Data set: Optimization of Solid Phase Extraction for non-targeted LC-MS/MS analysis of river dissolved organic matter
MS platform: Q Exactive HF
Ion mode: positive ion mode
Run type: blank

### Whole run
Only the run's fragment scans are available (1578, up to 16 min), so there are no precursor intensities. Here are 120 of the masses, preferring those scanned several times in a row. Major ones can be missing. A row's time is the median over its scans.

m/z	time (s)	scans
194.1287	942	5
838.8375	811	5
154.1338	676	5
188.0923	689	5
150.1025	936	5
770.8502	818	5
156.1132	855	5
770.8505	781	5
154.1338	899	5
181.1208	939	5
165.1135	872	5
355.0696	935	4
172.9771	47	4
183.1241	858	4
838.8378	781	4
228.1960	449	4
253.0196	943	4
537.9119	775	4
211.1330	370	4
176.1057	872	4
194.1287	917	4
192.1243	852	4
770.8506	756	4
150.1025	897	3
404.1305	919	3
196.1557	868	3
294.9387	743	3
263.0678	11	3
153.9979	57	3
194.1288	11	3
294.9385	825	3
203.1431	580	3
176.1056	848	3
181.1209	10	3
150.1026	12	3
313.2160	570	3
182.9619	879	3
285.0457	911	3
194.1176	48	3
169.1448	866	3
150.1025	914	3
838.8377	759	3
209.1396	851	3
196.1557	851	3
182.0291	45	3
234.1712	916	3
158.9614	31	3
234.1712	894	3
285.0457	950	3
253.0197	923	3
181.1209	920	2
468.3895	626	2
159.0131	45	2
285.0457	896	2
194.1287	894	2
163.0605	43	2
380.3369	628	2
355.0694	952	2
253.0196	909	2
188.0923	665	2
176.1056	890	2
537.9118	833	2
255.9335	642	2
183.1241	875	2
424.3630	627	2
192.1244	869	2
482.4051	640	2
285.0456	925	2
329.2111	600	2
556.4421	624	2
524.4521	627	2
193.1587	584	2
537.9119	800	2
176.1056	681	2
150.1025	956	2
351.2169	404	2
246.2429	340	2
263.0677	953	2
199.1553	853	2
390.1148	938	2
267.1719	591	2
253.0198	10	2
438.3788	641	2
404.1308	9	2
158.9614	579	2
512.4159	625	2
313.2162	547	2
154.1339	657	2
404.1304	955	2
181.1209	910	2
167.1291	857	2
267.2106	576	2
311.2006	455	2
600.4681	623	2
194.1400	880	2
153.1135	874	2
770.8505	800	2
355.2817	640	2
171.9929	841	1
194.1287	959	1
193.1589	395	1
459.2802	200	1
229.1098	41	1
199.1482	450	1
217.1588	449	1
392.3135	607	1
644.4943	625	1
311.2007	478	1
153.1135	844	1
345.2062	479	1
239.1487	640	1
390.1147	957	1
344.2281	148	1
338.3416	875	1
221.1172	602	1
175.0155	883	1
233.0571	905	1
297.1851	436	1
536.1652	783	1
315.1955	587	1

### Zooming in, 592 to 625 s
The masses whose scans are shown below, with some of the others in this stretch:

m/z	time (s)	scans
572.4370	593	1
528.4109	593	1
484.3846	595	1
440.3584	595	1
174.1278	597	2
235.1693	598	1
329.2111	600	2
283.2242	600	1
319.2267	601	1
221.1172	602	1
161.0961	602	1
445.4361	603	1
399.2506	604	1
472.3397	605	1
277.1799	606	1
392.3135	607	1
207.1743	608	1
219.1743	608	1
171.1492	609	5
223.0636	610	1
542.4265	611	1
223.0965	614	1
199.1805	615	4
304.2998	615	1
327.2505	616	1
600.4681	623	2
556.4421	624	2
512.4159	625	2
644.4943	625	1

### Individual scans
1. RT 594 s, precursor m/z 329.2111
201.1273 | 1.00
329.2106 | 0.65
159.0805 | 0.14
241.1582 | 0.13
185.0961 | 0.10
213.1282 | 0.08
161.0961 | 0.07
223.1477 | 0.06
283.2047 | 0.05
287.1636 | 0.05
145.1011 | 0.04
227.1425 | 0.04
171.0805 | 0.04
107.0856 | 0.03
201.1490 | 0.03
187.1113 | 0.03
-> Ion formula C21H29O3+; adduct and structure open. Likely class: Prenol lipids.
Peaks: m/z 145.1011 C11H13+ | m/z 159.0805 C11H11O+ | m/z 161.0961 C11H13O+ | m/z 185.0961 C13H13O+ | m/z 201.1273 C14H17O+ | m/z 213.1282 C15H17O+ | m/z 223.1477 C17H19+ | m/z 241.1582 C17H21O+ loss of C4H8O2 | m/z 287.1636 C18H23O3+ loss of C3H6 | m/z 329.2106 C21H29O3+ (precursor)

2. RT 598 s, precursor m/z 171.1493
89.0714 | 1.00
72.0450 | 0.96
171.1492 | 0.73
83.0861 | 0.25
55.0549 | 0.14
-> Ion C9H19N2O+, likely [M+H]+ of C9H18N2O; structure open.
Candidates for C9H18N2O [M+H]+, with the chance of each: 3-Cyclohexyl-1,1-dimethylurea, CN(C)C(=O)NC1CCCCC1 24% | none of these 76%
Peaks: m/z 55.0549 C4H7+ | m/z 72.0450 C3H6NO+ loss of C6H13N | m/z 83.0861 C6H11+ loss of C3H8N2O | m/z 89.0714 C3H9N2O+ loss of C6H10 | m/z 171.1492 C9H19N2O+ (precursor)

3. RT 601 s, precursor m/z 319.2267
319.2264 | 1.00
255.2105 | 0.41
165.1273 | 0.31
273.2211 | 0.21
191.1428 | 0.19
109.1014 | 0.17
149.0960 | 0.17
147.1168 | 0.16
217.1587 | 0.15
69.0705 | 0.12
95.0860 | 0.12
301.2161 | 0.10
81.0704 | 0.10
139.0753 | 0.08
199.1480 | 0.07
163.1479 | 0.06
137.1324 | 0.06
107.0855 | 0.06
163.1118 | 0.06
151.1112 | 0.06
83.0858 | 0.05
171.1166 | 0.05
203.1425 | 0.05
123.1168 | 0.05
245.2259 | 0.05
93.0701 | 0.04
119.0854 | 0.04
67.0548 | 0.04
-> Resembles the [M+H-H2O]+ spectrum of 7-hydroxy-1,4a-dimethyl-9-oxo-7-propan-2-yl-2,3,4,4b,5,6,10,10a-octahydrophenanthrene-1-carboxylic acid (CC(C)C1(O)C=C2C(=O)CC3C(C)(C(=O)O)CCCC3(C)C2CC1, m/z 317.2111); the precursor differs by +H2. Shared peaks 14, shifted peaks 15. Ion formula C20H31O3+. The link is tentative.
Peaks: m/z 81.0704 C6H9+ | m/z 83.0858 C6H11+ | m/z 93.0701 C7H9+ | m/z 95.0860 C7H11+ | m/z 107.0855 C8H11+ | m/z 109.1014 C8H13+ | m/z 119.0854 C9H11+ | m/z 123.1168 C9H15+ | m/z 137.1324 C10H17+ | m/z 139.0753 C8H11O2+ | m/z 147.1168 C11H15+ | m/z 149.0960 C10H13O+ | m/z 151.1112 C10H15O+ | m/z 163.1118 C11H15O+ | m/z 163.1479 C12H19+ | m/z 165.1273 C11H17O+ | m/z 191.1428 C13H19O+ | m/z 199.1480 C15H19+ | m/z 203.1425 C14H19O+ | m/z 217.1587 C15H21O+ | m/z 245.2259 C18H29+ loss of C2H2O3 | m/z 255.2105 C19H27+ loss of CH2O2 + H2O | m/z 273.2211 C19H29O+ loss of CH2O2 | m/z 301.2161 C20H29O2+ loss of H2O | m/z 319.2264 C20H31O3+ (precursor)

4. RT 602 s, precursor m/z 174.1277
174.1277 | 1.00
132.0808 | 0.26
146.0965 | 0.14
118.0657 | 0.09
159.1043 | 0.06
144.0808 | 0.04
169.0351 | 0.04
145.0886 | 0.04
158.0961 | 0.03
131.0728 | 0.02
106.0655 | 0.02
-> Formula C12H15N, ion [M+H]+. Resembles 2,2,4-Trimethyl-1,2-dihydroquinoline (CC1=CC(C)(C)Nc2ccccc21) but not peak for peak; possibly an isomer. (Organoheterocyclic compounds / Quinolines and derivatives).
Peaks: m/z 118.0657 C8H8N+ loss of C4H8 | m/z 132.0808 C9H10N+ loss of C3H6 | m/z 144.0808 C10H10N+ loss of C2H6 | m/z 145.0886 C10H11N+• | m/z 158.0961 C11H12N+ loss of CH4 | m/z 159.1043 C11H13N+• | m/z 174.1277 C12H16N+ (precursor)

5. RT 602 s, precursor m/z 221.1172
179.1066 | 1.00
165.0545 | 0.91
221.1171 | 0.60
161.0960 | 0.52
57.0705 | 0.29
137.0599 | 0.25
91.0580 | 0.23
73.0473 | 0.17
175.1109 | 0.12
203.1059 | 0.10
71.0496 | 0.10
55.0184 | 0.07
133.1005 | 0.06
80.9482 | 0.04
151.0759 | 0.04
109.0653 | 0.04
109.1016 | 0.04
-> Ion formula C13H17O3+; adduct and structure open.
Peaks: m/z 55.0184 C3H3O+ | m/z 57.0705 C4H9+ | m/z 71.0496 C4H7O+ | m/z 133.1005 C10H13+ loss of C3H4O3 | m/z 137.0599 C8H9O2+ loss of C5H8O | m/z 161.0960 C11H13O+ loss of C2H4O2 | m/z 165.0545 C9H9O3+ loss of C4H8 | m/z 179.1066 C11H15O2+ loss of C2H2O | m/z 203.1059 C13H15O2+ loss of H2O | m/z 221.1171 C13H17O3+ (precursor)

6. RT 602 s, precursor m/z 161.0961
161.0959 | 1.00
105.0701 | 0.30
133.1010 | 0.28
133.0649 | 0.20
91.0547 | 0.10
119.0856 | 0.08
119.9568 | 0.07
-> Ion formula C11H13O+; adduct and structure open.
Peaks: m/z 91.0547 C7H7+ loss of C4H6O | m/z 105.0701 C8H9+ loss of C3H4O | m/z 119.0856 C9H11+ loss of C2H2O | m/z 133.0649 C9H9O+ loss of C2H4 | m/z 133.1010 C10H13+ loss of CO | m/z 161.0959 C11H13O+ (precursor)

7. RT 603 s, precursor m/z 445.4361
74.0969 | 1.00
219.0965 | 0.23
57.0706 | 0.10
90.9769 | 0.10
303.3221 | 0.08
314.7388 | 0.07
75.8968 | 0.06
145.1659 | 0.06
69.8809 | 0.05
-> Fragments with one fitting formula: 74.0969 C4H12N+. Candidate ion formulas, none certain: C26H57N2O3+, score 0.17.

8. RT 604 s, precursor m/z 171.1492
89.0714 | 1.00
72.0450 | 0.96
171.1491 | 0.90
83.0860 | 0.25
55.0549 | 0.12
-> Ion C9H19N2O+, likely [M+H]+ of C9H18N2O; structure open.
Candidates for C9H18N2O [M+H]+, with the chance of each: 3-Cyclohexyl-1,1-dimethylurea, CN(C)C(=O)NC1CCCCC1 24% | none of these 76%
Peaks: m/z 55.0549 C4H7+ | m/z 72.0450 C3H6NO+ loss of C6H13N | m/z 83.0860 C6H11+ loss of C3H8N2O | m/z 89.0714 C3H9N2O+ loss of C6H10 | m/z 171.1491 C9H19N2O+ (precursor)

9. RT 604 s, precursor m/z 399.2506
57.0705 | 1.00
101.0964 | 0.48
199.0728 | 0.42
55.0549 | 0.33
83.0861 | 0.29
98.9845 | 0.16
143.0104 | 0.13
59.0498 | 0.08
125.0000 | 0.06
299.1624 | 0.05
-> [M+H]+, C18H39O7P, CCCCOCCOP(=O)(OCCOCCCC)OCCOCCCC, Tri(butoxyethyl)phosphate [level 2]. Belongs to Organic acids and derivatives > Organic phosphoric acids and derivatives.
Peaks: m/z 55.0549 C4H7+ | m/z 57.0705 C4H9+ | m/z 59.0498 C3H7O+ | m/z 83.0861 C6H11+ | m/z 98.9845 H4O4P+ | m/z 101.0964 C6H13O+ | m/z 125.0000 C2H6O4P+ | m/z 143.0104 C2H8O5P+ | m/z 199.0728 C6H16O5P+ | m/z 299.1624 C12H28O6P+

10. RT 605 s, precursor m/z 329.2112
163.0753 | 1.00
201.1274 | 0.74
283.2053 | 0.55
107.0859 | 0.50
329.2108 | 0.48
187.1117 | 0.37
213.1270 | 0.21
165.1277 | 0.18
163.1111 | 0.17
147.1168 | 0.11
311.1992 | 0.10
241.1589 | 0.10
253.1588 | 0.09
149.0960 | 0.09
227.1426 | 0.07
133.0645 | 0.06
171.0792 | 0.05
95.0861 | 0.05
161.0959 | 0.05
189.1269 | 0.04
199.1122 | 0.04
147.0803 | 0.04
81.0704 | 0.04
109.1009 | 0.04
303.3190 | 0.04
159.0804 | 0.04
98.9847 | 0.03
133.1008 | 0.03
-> Ion formula C21H29O3+; adduct and structure open.
Peaks: m/z 95.0861 C7H11+ | m/z 107.0859 C8H11+ | m/z 133.0645 C9H9O+ | m/z 147.0803 C10H11O+ | m/z 147.1168 C11H15+ | m/z 149.0960 C10H13O+ | m/z 161.0959 C11H13O+ | m/z 163.0753 C10H11O2+ | m/z 163.1111 C11H15O+ | m/z 165.1277 C11H17O+ | m/z 187.1117 C13H15O+ | m/z 189.1269 C13H17O+ | m/z 199.1122 C14H15O+ | m/z 201.1274 C14H17O+ | m/z 213.1270 C15H17O+ | m/z 227.1426 C16H19O+ | m/z 241.1589 C17H21O+ loss of C4H8O2 | m/z 253.1588 C18H21O+ loss of C3H8O2 | m/z 283.2053 C20H27O+ loss of CH2O2 | m/z 329.2108 C21H29O3+ (precursor)

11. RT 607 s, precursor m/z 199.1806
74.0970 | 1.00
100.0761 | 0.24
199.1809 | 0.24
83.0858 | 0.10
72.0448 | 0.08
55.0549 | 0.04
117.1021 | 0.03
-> Ion C11H23N2O+, likely [M+H]+ of C11H22N2O; structure open. Likely class: Organic carbonic acids and derivatives.
Candidates for C11H22N2O [M+H]+, with the chance of each: 3-cyclohexyl-1,1-diethylurea, CCN(CC)C(=O)NC1CCCCC1 20% | none of these 80%
Peaks: m/z 72.0448 C3H6NO+ | m/z 74.0970 C4H12N+ | m/z 83.0858 C6H11+ | m/z 100.0761 C5H10NO+ loss of C6H13N | m/z 199.1809 C11H23N2O+ (precursor)

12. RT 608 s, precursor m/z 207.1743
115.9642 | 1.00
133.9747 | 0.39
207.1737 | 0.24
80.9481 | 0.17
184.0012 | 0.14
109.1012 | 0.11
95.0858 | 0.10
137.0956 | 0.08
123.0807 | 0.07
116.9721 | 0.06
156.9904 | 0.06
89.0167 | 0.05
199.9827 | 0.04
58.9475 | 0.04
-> Ion formula C14H23O+; adduct and structure open. This scan alone may not settle the call. Some main peaks are unassigned, so the spectrum may be mixed.

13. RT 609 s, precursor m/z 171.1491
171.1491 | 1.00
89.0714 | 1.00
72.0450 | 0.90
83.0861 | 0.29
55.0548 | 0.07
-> Ion C9H19N2O+, likely [M+H]+ of C9H18N2O; structure open.
Candidates for C9H18N2O [M+H]+, with the chance of each: 3-Cyclohexyl-1,1-dimethylurea, CN(C)C(=O)NC1CCCCC1 24% | none of these 76%
Peaks: m/z 55.0548 C4H7+ | m/z 72.0450 C3H6NO+ loss of C6H13N | m/z 83.0861 C6H11+ loss of C3H8N2O | m/z 89.0714 C3H9N2O+ loss of C6H10 | m/z 171.1491 C9H19N2O+ (precursor)

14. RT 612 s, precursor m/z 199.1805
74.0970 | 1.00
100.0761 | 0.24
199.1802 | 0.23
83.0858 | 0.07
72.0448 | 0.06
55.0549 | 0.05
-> Ion C11H23N2O+, likely [M+H]+ of C11H22N2O; structure open. Likely class: Organic carbonic acids and derivatives.
Candidates for C11H22N2O [M+H]+, with the chance of each: 3-cyclohexyl-1,1-diethylurea, CCN(CC)C(=O)NC1CCCCC1 20% | none of these 80%
Peaks: m/z 55.0549 C4H7+ | m/z 72.0448 C3H6NO+ | m/z 74.0970 C4H12N+ | m/z 83.0858 C6H11+ | m/z 100.0761 C5H10NO+ loss of C6H13N | m/z 199.1802 C11H23N2O+ (precursor)

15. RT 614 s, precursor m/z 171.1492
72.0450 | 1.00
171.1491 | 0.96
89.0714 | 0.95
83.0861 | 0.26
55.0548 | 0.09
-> Ion C9H19N2O+, likely [M+H]+ of C9H18N2O; structure open.
Candidates for C9H18N2O [M+H]+, with the chance of each: 3-Cyclohexyl-1,1-dimethylurea, CN(C)C(=O)NC1CCCCC1 24% | none of these 76%
Peaks: m/z 55.0548 C4H7+ | m/z 72.0450 C3H6NO+ loss of C6H13N | m/z 83.0861 C6H11+ loss of C3H8N2O | m/z 89.0714 C3H9N2O+ loss of C6H10 | m/z 171.1491 C9H19N2O+ (precursor)

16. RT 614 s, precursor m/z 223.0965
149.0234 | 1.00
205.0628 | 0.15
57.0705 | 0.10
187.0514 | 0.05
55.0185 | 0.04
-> Ion C12H15O4+, likely [M+H]+ of C12H14O4; structure open. Likely class: Benzene and substituted derivatives.
Candidates for C12H14O4 [M+H]+, with the chance of each: Diethyl phthalate, CCOC(=O)c1ccccc1C(=O)OCC 38% | Monobutyl phthalate, CCCCOC(=O)c1ccccc1C(=O)O 14% | none of these 48%
Peaks: m/z 55.0185 C3H3O+ | m/z 57.0705 C4H9+ | m/z 149.0234 C8H5O3+ loss of C4H10O

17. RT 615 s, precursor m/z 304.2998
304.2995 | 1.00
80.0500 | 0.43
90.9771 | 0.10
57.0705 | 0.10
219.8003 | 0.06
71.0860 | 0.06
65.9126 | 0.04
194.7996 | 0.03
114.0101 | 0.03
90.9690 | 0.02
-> Cetylpyridinium, CCCCCCCCCCCCCCCC[n+]1ccccc1 or a close isomer (C21H38N, [M]+). Likely class: Pyridines and derivatives.
Peaks: m/z 57.0705 C4H9+ | m/z 71.0860 C5H11+ | m/z 80.0500 C5H6N+ | m/z 304.2995 C21H38N+ (precursor)

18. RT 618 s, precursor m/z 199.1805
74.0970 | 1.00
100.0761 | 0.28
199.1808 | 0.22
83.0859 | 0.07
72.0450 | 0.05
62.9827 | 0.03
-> Ion C11H23N2O+, likely [M+H]+ of C11H22N2O; structure open. Likely class: Organic carbonic acids and derivatives.
Candidates for C11H22N2O [M+H]+, with the chance of each: 3-cyclohexyl-1,1-diethylurea, CCN(CC)C(=O)NC1CCCCC1 20% | none of these 80%
Peaks: m/z 72.0450 C3H6NO+ | m/z 74.0970 C4H12N+ | m/z 83.0859 C6H11+ | m/z 100.0761 C5H10NO+ loss of C6H13N | m/z 199.1808 C11H23N2O+ (precursor)

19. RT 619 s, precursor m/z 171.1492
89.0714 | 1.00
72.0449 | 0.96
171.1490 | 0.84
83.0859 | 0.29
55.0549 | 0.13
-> Ion C9H19N2O+, likely [M+H]+ of C9H18N2O; structure open.
Candidates for C9H18N2O [M+H]+, with the chance of each: 3-Cyclohexyl-1,1-dimethylurea, CN(C)C(=O)NC1CCCCC1 24% | none of these 76%
Peaks: m/z 55.0549 C4H7+ | m/z 72.0449 C3H6NO+ loss of C6H13N | m/z 83.0859 C6H11+ loss of C3H8N2O | m/z 89.0714 C3H9N2O+ loss of C6H10 | m/z 171.1490 C9H19N2O+ (precursor)

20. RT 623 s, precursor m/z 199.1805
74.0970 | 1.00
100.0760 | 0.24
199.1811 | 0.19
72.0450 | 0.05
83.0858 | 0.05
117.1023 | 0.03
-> Ion C11H23N2O+, likely [M+H]+ of C11H22N2O; structure open. Likely class: Organic carbonic acids and derivatives.
Candidates for C11H22N2O [M+H]+, with the chance of each: 3-cyclohexyl-1,1-diethylurea, CCN(CC)C(=O)NC1CCCCC1 20% | none of these 80%
Peaks: m/z 72.0450 C3H6NO+ | m/z 74.0970 C4H12N+ | m/z 83.0858 C6H11+ | m/z 100.0760 C5H10NO+ loss of C6H13N | m/z 199.1811 C11H23N2O+ (precursor)

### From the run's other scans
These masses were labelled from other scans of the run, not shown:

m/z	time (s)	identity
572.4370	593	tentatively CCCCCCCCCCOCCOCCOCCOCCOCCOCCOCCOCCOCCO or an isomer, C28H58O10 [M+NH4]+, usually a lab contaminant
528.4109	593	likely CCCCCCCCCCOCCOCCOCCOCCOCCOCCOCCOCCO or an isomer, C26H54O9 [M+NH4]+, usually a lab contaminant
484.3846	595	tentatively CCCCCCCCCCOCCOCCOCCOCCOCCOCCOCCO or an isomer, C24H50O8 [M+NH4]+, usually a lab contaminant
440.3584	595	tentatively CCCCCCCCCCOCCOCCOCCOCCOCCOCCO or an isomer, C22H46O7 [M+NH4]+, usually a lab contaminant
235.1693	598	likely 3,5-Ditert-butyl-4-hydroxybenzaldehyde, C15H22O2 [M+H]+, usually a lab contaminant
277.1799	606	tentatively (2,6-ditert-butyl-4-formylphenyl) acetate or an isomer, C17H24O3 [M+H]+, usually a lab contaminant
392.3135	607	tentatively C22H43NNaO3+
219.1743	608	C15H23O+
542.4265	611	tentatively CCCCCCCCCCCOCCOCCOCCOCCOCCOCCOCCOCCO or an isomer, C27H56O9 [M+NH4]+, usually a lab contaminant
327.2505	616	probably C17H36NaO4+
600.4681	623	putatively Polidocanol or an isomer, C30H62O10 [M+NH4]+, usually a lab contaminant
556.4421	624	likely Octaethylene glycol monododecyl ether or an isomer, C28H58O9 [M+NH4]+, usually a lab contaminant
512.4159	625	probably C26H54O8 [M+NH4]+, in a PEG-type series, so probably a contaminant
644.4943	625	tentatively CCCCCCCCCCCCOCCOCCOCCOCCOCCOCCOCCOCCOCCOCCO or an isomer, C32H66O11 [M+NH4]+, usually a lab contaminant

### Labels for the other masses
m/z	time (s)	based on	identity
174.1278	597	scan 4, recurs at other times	tentatively 2,2,4-Trimethyl-1,2-dihydroquinoline or an isomer, C12H15N [M+H]+, usually a lab contaminant (perhaps background, or a peak's tail)
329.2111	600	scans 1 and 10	C21H29O3+
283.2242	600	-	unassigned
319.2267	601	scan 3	C20H31O3+
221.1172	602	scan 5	C13H17O3+
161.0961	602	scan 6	C11H13O+
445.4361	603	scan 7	unassigned
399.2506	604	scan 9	putatively Tri(butoxyethyl)phosphate, C18H39O7P [M+H]+, usually a lab contaminant
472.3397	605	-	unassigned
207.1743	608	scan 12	probably C14H23O+ (the spectrum may be mixed)
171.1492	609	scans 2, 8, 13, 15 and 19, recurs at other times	probably C9H18N2O [M+H]+ (perhaps background, or a peak's tail)
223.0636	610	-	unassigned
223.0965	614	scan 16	probably C12H14O4 [M+H]+
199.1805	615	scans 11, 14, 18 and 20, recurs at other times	probably C11H22N2O [M+H]+ (perhaps background, or a peak's tail)
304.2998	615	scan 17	Cetylpyridinium or an isomer, C21H38N [M]+, usually a lab contaminant